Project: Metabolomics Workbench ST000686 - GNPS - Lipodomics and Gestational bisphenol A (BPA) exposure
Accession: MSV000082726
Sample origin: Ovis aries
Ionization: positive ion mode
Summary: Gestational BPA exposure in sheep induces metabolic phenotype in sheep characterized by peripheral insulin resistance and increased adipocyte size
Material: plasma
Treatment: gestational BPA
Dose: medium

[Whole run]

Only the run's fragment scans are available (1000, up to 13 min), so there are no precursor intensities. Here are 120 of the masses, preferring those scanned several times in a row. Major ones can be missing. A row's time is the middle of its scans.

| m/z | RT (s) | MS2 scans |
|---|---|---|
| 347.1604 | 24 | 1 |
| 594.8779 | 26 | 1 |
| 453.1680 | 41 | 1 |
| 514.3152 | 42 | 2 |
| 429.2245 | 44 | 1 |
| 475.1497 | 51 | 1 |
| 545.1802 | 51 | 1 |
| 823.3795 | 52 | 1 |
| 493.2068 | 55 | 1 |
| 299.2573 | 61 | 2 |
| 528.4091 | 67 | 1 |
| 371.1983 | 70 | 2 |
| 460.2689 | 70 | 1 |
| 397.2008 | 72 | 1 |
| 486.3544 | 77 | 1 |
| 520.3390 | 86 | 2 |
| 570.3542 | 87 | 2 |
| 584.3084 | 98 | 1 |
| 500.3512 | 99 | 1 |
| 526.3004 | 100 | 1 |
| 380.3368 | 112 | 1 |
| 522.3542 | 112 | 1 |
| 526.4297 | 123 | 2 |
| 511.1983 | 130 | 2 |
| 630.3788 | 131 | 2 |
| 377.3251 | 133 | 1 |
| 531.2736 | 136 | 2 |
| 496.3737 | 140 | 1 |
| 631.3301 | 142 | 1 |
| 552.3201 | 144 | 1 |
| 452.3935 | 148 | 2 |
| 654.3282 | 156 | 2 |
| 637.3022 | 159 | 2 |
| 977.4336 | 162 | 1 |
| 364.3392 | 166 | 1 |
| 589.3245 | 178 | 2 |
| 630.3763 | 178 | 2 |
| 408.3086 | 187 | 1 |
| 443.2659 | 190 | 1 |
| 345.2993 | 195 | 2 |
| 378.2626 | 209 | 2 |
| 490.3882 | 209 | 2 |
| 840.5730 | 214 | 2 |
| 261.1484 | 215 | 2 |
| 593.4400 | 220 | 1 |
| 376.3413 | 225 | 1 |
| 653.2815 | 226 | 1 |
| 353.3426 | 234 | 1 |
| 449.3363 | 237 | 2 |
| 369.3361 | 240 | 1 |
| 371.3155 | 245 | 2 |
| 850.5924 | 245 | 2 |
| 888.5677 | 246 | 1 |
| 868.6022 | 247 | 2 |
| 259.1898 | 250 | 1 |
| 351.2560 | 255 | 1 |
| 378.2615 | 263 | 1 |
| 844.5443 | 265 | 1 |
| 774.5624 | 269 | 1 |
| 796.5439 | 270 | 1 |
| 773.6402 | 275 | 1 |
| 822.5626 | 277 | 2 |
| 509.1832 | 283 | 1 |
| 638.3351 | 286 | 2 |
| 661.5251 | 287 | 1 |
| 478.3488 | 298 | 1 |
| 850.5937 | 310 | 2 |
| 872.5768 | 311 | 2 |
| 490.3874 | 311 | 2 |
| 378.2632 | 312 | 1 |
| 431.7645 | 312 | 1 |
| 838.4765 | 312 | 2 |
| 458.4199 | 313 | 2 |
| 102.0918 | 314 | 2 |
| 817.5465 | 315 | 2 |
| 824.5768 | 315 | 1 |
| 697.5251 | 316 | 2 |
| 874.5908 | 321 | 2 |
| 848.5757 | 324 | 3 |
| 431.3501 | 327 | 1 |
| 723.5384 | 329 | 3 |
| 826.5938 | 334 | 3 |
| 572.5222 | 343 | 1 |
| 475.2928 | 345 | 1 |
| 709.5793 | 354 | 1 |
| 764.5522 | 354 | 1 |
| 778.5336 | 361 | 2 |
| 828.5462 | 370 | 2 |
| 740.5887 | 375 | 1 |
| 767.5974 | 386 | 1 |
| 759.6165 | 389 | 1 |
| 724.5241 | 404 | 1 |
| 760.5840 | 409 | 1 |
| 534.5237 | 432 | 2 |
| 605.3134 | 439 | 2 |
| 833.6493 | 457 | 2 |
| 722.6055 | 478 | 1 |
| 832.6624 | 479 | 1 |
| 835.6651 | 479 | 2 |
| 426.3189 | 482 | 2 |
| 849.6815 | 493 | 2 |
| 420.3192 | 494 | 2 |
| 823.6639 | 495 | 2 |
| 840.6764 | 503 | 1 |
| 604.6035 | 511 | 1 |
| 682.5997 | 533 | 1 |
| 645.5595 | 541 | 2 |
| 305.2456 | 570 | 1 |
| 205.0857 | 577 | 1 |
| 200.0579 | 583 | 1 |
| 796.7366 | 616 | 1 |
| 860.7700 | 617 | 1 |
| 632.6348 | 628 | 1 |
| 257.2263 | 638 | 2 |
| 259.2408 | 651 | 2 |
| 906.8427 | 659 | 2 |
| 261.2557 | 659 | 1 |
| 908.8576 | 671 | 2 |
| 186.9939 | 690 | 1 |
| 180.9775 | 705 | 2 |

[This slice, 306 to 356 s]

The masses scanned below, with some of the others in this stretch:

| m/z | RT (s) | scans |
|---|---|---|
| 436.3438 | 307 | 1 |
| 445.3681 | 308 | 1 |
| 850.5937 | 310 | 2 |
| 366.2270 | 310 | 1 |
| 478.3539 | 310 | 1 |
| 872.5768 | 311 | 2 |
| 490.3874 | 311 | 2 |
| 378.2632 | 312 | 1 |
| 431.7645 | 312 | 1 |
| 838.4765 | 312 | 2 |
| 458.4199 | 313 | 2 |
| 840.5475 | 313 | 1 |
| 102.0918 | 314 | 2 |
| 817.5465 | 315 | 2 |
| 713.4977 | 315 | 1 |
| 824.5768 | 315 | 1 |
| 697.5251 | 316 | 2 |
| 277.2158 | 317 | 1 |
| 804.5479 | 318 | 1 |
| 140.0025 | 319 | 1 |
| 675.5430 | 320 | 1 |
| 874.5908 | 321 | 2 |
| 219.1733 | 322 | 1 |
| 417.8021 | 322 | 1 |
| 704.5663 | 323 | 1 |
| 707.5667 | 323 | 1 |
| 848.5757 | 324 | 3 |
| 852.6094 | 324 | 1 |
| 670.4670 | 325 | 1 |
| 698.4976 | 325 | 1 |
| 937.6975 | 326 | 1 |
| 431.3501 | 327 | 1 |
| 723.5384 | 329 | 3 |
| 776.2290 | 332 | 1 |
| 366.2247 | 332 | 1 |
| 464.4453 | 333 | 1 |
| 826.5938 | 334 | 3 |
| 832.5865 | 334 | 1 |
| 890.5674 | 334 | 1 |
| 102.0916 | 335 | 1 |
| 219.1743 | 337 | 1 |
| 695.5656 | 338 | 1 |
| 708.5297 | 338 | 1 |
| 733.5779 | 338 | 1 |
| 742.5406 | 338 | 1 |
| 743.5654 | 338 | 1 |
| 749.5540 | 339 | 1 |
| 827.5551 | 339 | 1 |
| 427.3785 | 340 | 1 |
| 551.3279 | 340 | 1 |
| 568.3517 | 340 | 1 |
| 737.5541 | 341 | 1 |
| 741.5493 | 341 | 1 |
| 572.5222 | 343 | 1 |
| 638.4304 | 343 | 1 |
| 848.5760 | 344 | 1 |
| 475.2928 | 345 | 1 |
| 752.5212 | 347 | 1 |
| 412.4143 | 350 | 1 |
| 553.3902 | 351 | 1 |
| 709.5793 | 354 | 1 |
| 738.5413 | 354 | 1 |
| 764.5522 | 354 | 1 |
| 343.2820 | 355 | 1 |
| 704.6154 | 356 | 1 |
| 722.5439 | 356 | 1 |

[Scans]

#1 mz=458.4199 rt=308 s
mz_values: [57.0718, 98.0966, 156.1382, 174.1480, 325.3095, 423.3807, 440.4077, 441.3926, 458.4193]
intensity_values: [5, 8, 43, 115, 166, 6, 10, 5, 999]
The ion is C27H56NO4+. Likely class: Fatty Acyls.
Fragment ions: 98.0966 C6H12N+; 156.1382 C9H18NO+; 174.1480 C9H20NO2+; 325.3095 C21H41O2+; 440.4077 C27H54NO3+ (loss of H2O); 458.4193 C27H56NO4+ precursor

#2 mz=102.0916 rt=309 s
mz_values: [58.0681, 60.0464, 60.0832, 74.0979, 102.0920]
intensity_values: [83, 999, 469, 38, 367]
Ion formula probably C5H12NO+.

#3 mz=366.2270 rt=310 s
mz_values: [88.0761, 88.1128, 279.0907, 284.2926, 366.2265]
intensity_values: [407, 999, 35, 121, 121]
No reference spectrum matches. Formula candidates: C20H32NO5+ 0.56. Under C20H32NO5+: assigned ions: 88.1128 C5H14N+, 88.0761 C4H10NO+.

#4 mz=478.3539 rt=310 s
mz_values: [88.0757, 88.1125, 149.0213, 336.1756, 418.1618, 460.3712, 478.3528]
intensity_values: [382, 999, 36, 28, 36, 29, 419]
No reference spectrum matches. Formula candidates: C28H48NO5+ 0.48. Small ions: 88.1125 C5H14N+, 88.0757 C4H10NO+.

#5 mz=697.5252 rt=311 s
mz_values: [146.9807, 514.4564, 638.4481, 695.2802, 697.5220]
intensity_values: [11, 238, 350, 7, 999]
[M+Na]+ of SM 32:1;O2, C37H75N2O6P.
Fragment ions: 514.4564 C32H61NNaO2+; 638.4481 C34H66NNaO6P+ (loss of C3H9N); 697.5220 C37H75N2NaO6P+ precursor

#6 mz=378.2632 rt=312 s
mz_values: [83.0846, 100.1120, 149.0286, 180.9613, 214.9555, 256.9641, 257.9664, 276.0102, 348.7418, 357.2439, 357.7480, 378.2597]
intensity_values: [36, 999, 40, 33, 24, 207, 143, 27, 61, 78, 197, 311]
Likely formula C22H35NO4 ([M+H]+, ion C22H36NO4+). Likely class: Benzene and substituted derivatives. A better scan would help confirm this.
Structure candidates for C22H35NO4 [M+H]+, most likely first: CCCCCCCCOC(=O)c1ccccc1C(=O)OCCN(CC)CC, p=0.14; something else, p=0.86
Fragment ions: 100.1120 C6H14N+; 378.2597 C22H36NO4+ precursor

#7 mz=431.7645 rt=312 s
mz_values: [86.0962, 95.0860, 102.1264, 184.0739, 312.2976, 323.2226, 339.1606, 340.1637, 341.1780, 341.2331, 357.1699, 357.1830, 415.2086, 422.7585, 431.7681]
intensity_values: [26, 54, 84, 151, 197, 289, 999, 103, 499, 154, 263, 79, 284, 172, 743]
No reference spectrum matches. Formula: undetermined. Small ions: 102.1264 C6H16N+, 95.0860 C7H11+.

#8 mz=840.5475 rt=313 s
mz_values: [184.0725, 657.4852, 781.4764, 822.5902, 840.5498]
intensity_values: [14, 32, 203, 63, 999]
Likely formula C47H80NO8P ([M+Na]+, ion C47H80NNaO8P+). Likely class: Glycerophospholipids.
Fragment ions: 781.4764 C44H71NaO8P+ (loss of C3H9N); 840.5498 C47H80NNaO8P+ precursor

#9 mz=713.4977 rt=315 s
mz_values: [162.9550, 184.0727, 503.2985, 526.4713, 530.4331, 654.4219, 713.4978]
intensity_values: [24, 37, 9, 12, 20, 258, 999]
Elutes with scan 5, and the two masses fit one molecule, C37H75N2O6P, as [M+Na]+ there and [M+K]+ here. Without that clue: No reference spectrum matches. Formula candidates: C37H75KN2O6P+ 0.08. Precursor loses C3H9N to 654.4219.

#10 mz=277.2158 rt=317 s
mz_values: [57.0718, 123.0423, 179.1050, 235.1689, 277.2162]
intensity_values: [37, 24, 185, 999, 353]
Likely formula C18H28O2 ([M+H]+, ion C18H29O2+).
Fragment ions: 179.1050 C11H15O2+ (loss of C7H14); 235.1689 C15H23O2+ (loss of C3H6); 277.2162 C18H29O2+ precursor

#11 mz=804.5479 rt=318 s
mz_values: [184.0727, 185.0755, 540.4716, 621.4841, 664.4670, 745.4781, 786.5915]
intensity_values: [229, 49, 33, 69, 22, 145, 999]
Ion formula probably C44H80NNaO8P+.

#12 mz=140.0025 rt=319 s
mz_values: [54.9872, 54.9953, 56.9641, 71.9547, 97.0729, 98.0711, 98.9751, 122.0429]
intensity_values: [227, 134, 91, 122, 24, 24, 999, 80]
Likely inorganic or metal-containing ion.

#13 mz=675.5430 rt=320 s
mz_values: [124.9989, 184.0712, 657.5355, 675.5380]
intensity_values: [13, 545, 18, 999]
Appears at about the same time as scan 5, and the two masses fit one molecule, C37H75N2O6P, as [M+Na]+ there and [M+H]+ here. So this ion is probably C37H76N2O6P+.

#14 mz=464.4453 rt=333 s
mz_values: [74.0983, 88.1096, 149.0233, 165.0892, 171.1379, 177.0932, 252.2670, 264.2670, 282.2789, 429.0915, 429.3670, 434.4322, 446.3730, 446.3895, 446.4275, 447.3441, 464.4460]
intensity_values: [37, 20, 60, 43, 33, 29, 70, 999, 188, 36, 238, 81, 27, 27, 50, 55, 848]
[M+H-H2O]+ of Cer 18:1;O2/12:0, C30H59NO3 (rule-based lipid annotation).
Fragment ions: 252.2670 C17H34N+; 264.2670 C18H34N+; 282.2789 C18H36NO+; 434.4322 C29H56NO+ (loss of CH2O); 464.4460 C30H58NO2+ precursor

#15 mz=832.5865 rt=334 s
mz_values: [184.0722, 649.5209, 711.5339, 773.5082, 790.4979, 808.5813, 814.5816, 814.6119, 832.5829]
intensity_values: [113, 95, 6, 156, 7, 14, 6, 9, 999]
Likely formula C46H84NO8P ([M+Na]+, ion C46H84NNaO8P+). Likely class: Glycerophospholipids.
Fragment ions: 649.5209 C43H69O4+; 773.5082 C43H75NaO8P+ (loss of C3H9N); 832.5829 C46H84NNaO8P+ precursor

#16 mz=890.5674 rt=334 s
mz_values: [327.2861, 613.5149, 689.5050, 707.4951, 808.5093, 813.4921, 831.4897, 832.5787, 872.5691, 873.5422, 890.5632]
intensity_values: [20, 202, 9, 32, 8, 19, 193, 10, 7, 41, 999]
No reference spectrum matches. Formula: undetermined. Precursor loses NH3 to 873.5422, C3H9N to 831.4897.

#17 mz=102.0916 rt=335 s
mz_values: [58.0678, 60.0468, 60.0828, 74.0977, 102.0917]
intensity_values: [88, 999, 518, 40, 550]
Ion formula probably C5H12NO+.

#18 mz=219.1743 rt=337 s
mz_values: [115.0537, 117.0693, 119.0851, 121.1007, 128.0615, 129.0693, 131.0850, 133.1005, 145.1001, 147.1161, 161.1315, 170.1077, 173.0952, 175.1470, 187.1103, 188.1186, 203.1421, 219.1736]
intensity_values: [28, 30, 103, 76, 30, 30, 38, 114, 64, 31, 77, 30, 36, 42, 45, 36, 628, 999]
The ion is C15H23O+.
Fragment ions: 115.0537 C9H7+; 117.0693 C9H9+; 119.0851 C9H11+; 121.1007 C9H13+ (loss of C6H10O); 131.0850 C10H11+ (loss of C5H12O); 133.1005 C10H13+ (loss of C5H10O); 145.1001 C11H13+ (loss of C4H10O); 147.1161 C11H15+ (loss of C4H8O); 161.1315 C12H17+ (loss of C3H6O); 175.1470 C13H19+ (loss of C2H4O); 203.1421 C14H19O+ (loss of CH4); 219.1736 C15H23O+ precursor

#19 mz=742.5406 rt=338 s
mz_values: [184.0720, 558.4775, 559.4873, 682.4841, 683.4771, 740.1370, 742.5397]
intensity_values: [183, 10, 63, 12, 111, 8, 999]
Ion formula probably C41H77NO8P+. A better scan would help confirm this.
Fragment ions: 184.0720 C5H15NO4P+; 559.4873 C40H63O+; 742.5397 C41H77NO8P+ precursor

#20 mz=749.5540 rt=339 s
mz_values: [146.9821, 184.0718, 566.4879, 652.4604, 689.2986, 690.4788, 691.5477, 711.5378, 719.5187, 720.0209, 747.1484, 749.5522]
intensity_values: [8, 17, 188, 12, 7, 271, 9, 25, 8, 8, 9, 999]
Likely formula C41H79N2O6P ([M+Na]+, ion C41H79N2NaO6P+).
Fragment ions: 690.4788 C38H70NNaO6P+ (loss of C3H9N); 749.5522 C41H79N2NaO6P+ precursor

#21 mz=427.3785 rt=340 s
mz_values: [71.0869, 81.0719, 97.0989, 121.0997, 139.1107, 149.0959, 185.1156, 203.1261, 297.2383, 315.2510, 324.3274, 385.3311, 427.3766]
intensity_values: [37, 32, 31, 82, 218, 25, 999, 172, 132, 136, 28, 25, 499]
Likely formula C26H50O4 ([M+H]+, ion C26H51O4+). Likely class: Fatty Acyls.
Structure candidates for C26H50O4 [M+H]+, most likely first: bis (2ethylhexyl) sebacate, CCCCC(CC)COC(=O)CCCCCCCCC(=O)OCC(CC)CCCC, p=0.22; Dioctyl sebacate, CCCCCCCCOC(=O)CCCCCCCCC(=O)OCCCCCCCC, p=0.09; something else, p=0.69
Fragment ions: 139.1107 C9H15O+; 185.1156 C10H17O3+; 203.1261 C10H19O4+; 315.2510 C18H35O4+; 427.3766 C26H51O4+ precursor

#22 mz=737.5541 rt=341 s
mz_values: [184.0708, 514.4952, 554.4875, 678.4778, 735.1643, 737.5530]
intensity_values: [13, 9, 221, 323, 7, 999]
Likely formula C40H79N2O6P ([M+Na]+, ion C40H79N2NaO6P+).
Fragment ions: 554.4875 C35H65NNaO2+; 678.4778 C37H70NNaO6P+ (loss of C3H9N); 737.5530 C40H79N2NaO6P+ precursor

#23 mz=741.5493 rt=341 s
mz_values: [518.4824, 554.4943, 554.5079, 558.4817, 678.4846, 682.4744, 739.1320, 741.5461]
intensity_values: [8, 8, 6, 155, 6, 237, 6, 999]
Likely formula C39H79N2O7P ([M+Na]+, ion C39H79N2NaO7P+). Likely class: Sphingolipids.
Fragment ions: 558.4817 C34H65NNaO3+; 682.4744 C36H70NNaO7P+ (loss of C3H9N); 741.5461 C39H79N2NaO7P+ precursor

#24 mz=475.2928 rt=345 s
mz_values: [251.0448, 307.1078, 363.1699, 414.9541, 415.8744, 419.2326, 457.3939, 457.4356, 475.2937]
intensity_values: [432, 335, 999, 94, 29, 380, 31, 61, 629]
Likely formula C28H43O4P ([M+H]+, ion C28H44O4P+). Likely class: Organic phosphoric acids and derivatives.
Structure candidates for C28H43O4P [M+H]+, most likely first: bis(2,4-ditert-butylphenyl) hydrogen phosphate, CC(C)(C)c1ccc(OP(=O)(O)Oc2ccc(C(C)(C)C)cc2C(C)(C)C)c(C(C)(C)C)c1, p=0.40; something else, p=0.60
Fragment ions: 251.0448 C12H12O4P+; 307.1078 C16H20O4P+; 363.1699 C20H28O4P+; 419.2326 C24H36O4P+ (loss of C4H8); 475.2937 C28H44O4P+ precursor

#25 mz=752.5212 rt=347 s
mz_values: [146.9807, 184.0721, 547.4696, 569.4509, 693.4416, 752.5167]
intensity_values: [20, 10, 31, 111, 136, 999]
Likely formula C40H76NO8P ([M+Na]+, ion C40H76NNaO8P+).
Fragment ions: 146.9807 C2H5NaO4P+; 693.4416 C37H67NaO8P+ (loss of C3H9N); 752.5167 C40H76NNaO8P+ precursor

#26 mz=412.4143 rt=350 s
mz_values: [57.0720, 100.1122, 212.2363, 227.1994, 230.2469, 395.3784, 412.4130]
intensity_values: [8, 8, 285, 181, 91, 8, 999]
Likely formula C26H53NO2 ([M+H]+, ion C26H54NO2+).
Structure candidates for C26H53NO2 [M+H]+, most likely first: CCCCCCCCCCCCNCCOC(=O)CCCCCCCCCCC (in silico), p=0.14; something else, p=0.86
Fragment ions: 212.2363 C14H30N+; 227.1994 C14H27O2+; 230.2469 C14H32NO+; 412.4130 C26H54NO2+ precursor

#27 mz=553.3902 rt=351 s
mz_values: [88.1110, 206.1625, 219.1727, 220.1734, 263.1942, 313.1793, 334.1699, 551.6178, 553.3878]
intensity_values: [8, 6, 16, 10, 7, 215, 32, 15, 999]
Likely formula C30H58O5S ([M+Na]+, ion C30H58NaO5S+). This ion alone may not settle the call.
Fragment ions: 219.1727 C15H23O+; 313.1793 C15H30NaO3S+; 553.3878 C30H58NaO5S+ precursor

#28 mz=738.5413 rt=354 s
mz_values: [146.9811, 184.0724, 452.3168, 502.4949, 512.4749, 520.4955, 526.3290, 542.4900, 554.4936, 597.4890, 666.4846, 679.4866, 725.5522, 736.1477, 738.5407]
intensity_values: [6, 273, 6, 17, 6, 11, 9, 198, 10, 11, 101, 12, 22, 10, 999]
Likely formula C42H76NO7P ([M+H]+, ion C42H77NO7P+).
Fragment ions: 184.0724 C5H15NO4P+; 502.4949 C34H64NO+; 542.4900 C36H64NO2+; 597.4890 C39H65O4+; 666.4846 C38H69NO6P+ (loss of C4H8O); 738.5407 C42H77NO7P+ precursor

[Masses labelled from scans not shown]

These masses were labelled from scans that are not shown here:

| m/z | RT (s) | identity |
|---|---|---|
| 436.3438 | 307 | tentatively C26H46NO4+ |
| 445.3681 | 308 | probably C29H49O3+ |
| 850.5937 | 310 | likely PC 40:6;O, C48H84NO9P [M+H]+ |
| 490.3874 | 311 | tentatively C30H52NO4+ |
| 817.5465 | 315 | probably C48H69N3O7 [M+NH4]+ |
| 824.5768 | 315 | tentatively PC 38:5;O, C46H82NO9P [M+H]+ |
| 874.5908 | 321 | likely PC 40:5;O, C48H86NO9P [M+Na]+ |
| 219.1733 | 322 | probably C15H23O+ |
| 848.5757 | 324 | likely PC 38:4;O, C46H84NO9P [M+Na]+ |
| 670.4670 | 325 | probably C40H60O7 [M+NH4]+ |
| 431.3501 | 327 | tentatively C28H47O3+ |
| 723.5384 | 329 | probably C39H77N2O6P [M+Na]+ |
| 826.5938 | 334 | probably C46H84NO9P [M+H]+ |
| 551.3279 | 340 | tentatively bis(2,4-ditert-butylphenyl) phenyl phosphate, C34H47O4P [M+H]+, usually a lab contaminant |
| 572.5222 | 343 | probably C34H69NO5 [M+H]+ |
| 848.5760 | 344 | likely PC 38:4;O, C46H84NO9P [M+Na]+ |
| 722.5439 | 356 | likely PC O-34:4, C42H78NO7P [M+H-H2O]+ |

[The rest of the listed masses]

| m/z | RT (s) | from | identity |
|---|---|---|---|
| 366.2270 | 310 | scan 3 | not assigned |
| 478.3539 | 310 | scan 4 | not assigned |
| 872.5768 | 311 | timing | probably [M+Na]+ of the molecule that gives 850.5937 (likely PC 40:6;O) |
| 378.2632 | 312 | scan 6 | probably C22H35NO4 [M+H]+ |
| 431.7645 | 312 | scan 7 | not assigned |
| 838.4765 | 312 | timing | probably [M+K]+ of the molecule that gives 817.5465 (C48H69N3O7) |
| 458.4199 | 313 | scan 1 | C27H56NO4+ |
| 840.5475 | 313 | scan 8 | probably C47H80NO8P [M+Na]+ |
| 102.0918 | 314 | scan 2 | tentatively C5H12NO+ |
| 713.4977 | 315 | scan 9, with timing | probably [M+K]+ of the molecule that gives 697.5251 (SM 32:1;O2) |
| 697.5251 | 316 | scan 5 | SM 32:1;O2, C37H75N2O6P [M+Na]+ |
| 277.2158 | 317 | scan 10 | probably C18H28O2 [M+H]+ |
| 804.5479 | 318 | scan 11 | tentatively C44H80NNaO8P+ |
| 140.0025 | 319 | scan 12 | probably an inorganic or metal-containing ion |
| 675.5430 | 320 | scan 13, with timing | probably [M+H]+ of the molecule that gives 697.5251 (SM 32:1;O2) |
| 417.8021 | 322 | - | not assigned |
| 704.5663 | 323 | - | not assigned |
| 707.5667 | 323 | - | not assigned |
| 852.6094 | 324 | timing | probably [M+H]+ of the molecule that gives 874.5908 (likely PC 40:5;O) |
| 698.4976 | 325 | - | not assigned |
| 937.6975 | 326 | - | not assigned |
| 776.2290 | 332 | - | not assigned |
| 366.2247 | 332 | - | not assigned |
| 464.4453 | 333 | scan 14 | Cer 18:1;O2/12:0, C30H59NO3 [M+H-H2O]+ |
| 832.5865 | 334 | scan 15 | probably C46H84NO8P [M+Na]+ |
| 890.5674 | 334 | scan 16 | not assigned |
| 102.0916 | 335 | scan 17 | tentatively C5H12NO+ |
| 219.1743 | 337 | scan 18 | C15H23O+ |
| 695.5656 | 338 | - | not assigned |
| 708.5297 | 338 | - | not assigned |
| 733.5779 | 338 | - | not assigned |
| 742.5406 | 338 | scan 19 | tentatively C41H77NO8P+ |
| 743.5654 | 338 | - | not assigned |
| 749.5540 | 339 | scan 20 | probably C41H79N2O6P [M+Na]+ |
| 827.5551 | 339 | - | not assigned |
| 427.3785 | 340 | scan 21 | probably C26H50O4 [M+H]+ |
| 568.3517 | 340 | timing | probably [M+NH4]+ of the molecule that gives 551.3279 (tentatively bis(2,4-ditert-butylphenyl) phenyl phosphate), usually a lab contaminant |
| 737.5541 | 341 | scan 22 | probably C40H79N2O6P [M+Na]+ |
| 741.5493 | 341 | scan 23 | probably C39H79N2O7P [M+Na]+ |
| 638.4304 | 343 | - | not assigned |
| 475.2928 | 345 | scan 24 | probably C28H43O4P [M+H]+ |
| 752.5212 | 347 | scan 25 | probably C40H76NO8P [M+Na]+ |
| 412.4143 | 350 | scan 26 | probably C26H53NO2 [M+H]+ |
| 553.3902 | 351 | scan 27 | probably C30H58O5S [M+Na]+ |
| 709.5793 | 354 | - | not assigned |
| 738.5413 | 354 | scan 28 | probably C42H76NO7P [M+H]+ |
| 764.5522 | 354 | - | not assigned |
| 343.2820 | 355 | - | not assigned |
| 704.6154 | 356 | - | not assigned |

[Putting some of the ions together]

- At 310 s, 2 masses probably come from one molecule, likely PC 40:6;O (C48H84NO9P): 850.5937 [M+H]+ and 872.5768 [M+Na]+.
- At 315 s, 2 masses probably come from one molecule, C48H69N3O7: 817.5465 [M+NH4]+ and 838.4765 [M+K]+.
- At 316 s, 3 masses probably come from one molecule, SM 32:1;O2 (C37H75N2O6P): 697.5251 [M+Na]+, 675.5430 [M+H]+ and 713.4977 [M+K]+.
- At 321 s, 2 masses probably come from one molecule, likely PC 40:5;O (C48H86NO9P): 874.5908 [M+Na]+ and 852.6094 [M+H]+.
- At 340 s, 2 masses probably come from one molecule, tentatively bis(2,4-ditert-butylphenyl) phenyl phosphate (C34H47O4P), usually a lab contaminant: 551.3279 [M+H]+ and 568.3517 [M+NH4]+.